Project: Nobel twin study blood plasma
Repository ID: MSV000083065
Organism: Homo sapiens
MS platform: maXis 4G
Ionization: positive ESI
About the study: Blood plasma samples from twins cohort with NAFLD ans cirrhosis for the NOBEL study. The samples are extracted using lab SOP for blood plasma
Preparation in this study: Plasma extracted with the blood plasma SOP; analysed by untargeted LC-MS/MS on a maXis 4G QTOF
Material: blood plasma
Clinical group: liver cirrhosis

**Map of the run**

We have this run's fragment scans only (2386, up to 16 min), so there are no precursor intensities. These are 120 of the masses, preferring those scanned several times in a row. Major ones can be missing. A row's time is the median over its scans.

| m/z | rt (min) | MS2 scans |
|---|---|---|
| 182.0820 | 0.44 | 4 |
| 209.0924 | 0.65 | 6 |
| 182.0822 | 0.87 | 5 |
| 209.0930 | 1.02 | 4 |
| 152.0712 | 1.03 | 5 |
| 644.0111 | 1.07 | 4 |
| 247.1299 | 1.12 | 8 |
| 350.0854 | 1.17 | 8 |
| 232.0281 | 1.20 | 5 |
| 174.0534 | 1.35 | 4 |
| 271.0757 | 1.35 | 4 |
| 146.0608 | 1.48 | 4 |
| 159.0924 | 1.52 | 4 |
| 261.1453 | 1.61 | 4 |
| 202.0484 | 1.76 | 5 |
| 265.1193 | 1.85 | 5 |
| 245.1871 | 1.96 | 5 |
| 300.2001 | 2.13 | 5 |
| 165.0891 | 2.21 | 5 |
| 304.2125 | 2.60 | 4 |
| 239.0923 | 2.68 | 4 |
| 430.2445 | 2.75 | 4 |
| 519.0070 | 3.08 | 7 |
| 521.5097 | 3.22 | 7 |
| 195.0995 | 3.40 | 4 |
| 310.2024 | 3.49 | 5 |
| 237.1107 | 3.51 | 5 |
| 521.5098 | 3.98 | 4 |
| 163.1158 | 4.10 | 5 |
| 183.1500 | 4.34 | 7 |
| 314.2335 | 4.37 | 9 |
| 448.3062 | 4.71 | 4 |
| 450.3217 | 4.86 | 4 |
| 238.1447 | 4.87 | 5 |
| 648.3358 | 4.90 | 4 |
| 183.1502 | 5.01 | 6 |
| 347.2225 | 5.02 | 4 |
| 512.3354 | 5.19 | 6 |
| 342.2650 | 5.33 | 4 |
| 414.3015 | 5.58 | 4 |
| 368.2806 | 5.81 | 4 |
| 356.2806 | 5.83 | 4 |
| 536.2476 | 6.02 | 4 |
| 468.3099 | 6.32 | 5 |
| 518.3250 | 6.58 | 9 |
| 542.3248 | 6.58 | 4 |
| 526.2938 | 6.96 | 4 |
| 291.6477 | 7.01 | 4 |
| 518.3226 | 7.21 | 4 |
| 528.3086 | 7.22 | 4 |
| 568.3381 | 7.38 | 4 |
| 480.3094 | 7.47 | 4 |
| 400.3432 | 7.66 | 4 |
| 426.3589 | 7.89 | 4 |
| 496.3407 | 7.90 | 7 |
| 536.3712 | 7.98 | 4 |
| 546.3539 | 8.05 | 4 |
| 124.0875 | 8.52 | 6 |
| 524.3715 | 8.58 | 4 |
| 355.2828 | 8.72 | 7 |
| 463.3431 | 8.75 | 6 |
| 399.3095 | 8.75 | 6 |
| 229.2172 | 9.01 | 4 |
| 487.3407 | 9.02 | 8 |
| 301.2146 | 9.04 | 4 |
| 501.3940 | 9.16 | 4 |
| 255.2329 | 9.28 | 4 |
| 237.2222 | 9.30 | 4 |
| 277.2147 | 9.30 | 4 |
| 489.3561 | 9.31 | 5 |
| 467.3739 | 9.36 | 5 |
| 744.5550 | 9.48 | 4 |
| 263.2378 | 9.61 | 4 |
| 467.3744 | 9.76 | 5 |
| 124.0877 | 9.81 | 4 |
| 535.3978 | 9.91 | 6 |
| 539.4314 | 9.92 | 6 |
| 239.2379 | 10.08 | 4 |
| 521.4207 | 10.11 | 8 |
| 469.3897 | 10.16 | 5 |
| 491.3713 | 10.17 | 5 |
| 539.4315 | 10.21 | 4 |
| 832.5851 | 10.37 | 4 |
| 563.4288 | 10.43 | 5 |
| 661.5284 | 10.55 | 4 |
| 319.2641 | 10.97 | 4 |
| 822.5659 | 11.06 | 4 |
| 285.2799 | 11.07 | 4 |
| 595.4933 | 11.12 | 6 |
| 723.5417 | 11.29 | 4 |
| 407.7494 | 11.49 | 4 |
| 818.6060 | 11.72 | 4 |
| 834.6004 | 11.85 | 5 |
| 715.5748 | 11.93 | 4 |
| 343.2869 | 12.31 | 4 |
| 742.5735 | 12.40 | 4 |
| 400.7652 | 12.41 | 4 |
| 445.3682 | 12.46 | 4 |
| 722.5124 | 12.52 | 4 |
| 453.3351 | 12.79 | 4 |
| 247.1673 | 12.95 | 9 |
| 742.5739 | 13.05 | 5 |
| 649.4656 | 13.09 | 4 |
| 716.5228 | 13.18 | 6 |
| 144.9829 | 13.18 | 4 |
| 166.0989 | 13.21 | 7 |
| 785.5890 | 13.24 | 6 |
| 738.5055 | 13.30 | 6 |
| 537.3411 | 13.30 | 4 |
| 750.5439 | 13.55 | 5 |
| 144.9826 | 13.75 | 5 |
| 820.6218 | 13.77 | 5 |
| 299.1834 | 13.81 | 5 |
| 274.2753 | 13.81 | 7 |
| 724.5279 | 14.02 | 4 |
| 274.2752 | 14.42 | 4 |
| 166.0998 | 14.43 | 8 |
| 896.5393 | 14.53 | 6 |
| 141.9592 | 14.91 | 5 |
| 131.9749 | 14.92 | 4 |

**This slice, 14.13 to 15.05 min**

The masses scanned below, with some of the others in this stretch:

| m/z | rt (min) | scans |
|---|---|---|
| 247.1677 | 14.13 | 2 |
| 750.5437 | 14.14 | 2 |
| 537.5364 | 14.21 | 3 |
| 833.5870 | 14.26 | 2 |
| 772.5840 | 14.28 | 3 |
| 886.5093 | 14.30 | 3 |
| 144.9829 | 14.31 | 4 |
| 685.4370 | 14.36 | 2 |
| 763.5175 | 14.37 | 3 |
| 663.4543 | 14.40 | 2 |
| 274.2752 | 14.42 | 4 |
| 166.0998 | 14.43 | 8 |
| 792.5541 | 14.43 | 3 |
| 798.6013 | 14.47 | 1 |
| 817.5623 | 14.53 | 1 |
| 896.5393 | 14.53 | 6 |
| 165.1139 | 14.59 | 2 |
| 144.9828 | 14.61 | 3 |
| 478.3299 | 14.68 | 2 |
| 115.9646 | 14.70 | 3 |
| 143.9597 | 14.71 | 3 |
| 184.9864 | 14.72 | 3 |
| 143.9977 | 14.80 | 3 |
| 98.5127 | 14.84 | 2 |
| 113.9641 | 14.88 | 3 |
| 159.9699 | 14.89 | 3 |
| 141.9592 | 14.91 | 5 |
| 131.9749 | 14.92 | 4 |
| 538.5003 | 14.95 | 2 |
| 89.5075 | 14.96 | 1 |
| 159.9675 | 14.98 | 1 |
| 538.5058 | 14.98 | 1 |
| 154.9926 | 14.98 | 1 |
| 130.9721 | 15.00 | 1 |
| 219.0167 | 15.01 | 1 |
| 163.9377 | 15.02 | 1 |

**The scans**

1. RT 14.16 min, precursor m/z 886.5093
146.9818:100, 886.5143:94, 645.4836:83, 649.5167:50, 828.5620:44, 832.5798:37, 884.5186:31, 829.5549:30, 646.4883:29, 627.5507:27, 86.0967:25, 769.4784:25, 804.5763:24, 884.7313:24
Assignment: Small ions: 86.0967 C5H12N+.

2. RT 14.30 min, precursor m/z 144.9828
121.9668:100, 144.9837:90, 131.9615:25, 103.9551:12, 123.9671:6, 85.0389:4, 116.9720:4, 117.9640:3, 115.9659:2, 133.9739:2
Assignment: Reads as inorganic or metal-containing ion. Estimated probability 0.80.

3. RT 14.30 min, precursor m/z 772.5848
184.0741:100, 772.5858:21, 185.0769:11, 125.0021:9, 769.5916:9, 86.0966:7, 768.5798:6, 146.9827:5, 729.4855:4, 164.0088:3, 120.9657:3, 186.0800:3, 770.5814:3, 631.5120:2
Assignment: Likely formula C43H82NO8P ([M+H]+, ion C43H83NO8P+). Estimated probability 0.92. Likely class: Glycerophospholipids. A better scan would help confirm this.
Annotated peaks:
772.5858 C43H83NO8P+ (precursor)
184.0741 C5H15NO4P+
86.0966 C5H12N+

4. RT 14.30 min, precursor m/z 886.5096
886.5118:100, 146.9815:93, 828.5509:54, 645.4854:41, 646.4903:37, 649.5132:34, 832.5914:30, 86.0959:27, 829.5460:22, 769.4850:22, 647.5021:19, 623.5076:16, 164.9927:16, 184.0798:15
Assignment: Small ions: 86.0959 C5H12N+. Commonly read as 86.0959 (leucine or isoleucine immonium), though other structures fit.

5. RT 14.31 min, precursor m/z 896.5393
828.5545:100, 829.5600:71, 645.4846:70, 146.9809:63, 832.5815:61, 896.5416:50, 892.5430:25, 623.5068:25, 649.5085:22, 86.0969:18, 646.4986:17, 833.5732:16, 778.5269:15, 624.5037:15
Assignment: Ion formula probably C49H80NNaO10P+. This ion alone may not settle the call. Estimated probability 0.60.
Annotated peaks:
896.5416 C49H80NNaO10P+ (precursor)
829.5600 C48H80NO8P+•
623.5068 C41H67O4+
146.9809 C3HNO6+•
86.0969 C5H12N+

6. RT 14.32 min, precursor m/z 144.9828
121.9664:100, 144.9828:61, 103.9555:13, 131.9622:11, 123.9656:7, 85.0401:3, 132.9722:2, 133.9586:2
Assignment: Reads as inorganic or metal-containing ion. Estimated probability 0.80.

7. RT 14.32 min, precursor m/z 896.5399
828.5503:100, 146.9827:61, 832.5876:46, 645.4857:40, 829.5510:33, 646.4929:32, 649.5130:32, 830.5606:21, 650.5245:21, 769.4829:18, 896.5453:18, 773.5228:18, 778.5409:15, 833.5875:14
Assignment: Ion formula probably C49H80NNaO10P+. This ion alone may not settle the call. Estimated probability 0.64.
Annotated peaks:
896.5453 C49H80NNaO10P+ (precursor)
146.9827 C2H5NaO4P+

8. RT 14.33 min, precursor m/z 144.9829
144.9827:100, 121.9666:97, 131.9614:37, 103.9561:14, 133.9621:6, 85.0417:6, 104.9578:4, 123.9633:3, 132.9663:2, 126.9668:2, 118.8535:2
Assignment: Reads as inorganic or metal-containing ion. Estimated probability 0.80.

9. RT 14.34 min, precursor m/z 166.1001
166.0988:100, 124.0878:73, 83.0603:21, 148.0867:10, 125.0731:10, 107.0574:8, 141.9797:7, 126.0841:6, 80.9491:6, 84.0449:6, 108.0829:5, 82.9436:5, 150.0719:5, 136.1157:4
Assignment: Unknown.

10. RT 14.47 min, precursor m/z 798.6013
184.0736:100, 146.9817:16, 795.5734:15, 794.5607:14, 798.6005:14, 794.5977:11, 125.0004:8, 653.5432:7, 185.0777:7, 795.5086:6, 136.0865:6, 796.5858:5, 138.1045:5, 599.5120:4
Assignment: Likely formula C45H84NO8P ([M+H]+, ion C45H85NO8P+). Estimated probability 0.98. Likely class: Glycerophospholipids.
Annotated peaks:
798.6005 C45H85NO8P+ (precursor)
184.0736 C5H15NO4P+
125.0004 C2H6O4P+

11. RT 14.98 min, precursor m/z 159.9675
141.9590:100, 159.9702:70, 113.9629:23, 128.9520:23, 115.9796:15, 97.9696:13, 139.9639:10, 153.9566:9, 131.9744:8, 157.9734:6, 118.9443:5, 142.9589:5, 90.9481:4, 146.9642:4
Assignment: Reads as inorganic or metal-containing ion. Estimated probability 0.65.

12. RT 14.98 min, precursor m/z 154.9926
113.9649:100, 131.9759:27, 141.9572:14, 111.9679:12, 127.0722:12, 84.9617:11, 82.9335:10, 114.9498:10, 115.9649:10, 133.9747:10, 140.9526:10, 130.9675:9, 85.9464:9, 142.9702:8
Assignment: Reads as inorganic or metal-containing ion. Estimated probability 0.65.

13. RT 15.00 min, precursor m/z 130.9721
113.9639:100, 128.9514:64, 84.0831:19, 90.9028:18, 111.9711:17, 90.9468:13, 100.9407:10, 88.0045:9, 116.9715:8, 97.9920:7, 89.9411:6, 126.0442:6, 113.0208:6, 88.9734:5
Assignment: Reads as inorganic or metal-containing ion. Estimated probability 0.80.

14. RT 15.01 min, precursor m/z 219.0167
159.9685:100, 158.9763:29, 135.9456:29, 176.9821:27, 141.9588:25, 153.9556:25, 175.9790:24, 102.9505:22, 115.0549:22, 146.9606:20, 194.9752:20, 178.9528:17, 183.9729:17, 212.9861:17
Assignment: Reads as inorganic or metal-containing ion. Estimated probability 0.65.

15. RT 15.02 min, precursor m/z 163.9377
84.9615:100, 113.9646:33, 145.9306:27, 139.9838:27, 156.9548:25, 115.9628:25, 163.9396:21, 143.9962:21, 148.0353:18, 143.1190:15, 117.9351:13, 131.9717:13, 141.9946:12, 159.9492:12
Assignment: Reads as inorganic or metal-containing ion. Estimated probability 0.65.

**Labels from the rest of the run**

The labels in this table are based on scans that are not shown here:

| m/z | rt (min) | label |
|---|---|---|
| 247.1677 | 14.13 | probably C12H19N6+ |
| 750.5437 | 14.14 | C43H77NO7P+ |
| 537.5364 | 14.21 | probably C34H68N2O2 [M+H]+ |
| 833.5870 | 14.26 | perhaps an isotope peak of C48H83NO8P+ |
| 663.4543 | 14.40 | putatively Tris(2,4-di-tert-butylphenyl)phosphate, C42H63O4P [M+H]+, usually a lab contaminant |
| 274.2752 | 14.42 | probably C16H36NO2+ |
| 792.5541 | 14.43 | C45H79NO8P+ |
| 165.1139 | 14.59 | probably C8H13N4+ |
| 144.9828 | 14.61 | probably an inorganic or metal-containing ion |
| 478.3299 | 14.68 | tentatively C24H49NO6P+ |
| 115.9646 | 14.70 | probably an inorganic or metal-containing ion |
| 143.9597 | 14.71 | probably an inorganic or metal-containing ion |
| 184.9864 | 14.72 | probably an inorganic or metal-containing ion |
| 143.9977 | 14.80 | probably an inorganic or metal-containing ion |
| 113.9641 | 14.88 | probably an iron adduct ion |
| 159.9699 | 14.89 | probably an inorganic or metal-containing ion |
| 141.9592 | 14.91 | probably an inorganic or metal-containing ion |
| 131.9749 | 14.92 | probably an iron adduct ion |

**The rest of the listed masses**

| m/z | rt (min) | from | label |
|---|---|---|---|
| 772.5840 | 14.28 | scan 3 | probably C43H82NO8P [M+H]+ |
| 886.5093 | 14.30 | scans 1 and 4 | unassigned |
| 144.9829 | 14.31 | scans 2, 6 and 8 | probably an inorganic or metal-containing ion |
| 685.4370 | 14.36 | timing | probably [M+Na]+ of the molecule that gives 663.4543 (putatively Tris(2,4-di-tert-butylphenyl)phosphate), usually a lab contaminant |
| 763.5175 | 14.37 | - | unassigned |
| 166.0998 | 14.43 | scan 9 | unassigned |
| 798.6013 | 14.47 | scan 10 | probably C45H84NO8P [M+H]+ |
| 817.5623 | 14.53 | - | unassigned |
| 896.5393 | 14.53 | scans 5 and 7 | tentatively C49H80NNaO10P+ |
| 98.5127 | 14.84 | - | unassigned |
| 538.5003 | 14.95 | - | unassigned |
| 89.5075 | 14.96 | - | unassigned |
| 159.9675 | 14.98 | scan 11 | probably an inorganic or metal-containing ion |
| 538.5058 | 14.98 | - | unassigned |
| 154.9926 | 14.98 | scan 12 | probably an inorganic or metal-containing ion |
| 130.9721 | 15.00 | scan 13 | probably an inorganic or metal-containing ion |
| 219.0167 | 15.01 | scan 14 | probably an inorganic or metal-containing ion |
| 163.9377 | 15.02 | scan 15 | probably an inorganic or metal-containing ion |

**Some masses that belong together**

- At 14.40 min, 2 masses probably come from one molecule, putatively Tris(2,4-di-tert-butylphenyl)phosphate (C42H63O4P), usually a lab contaminant: 663.4543 [M+H]+ and 685.4370 [M+Na]+.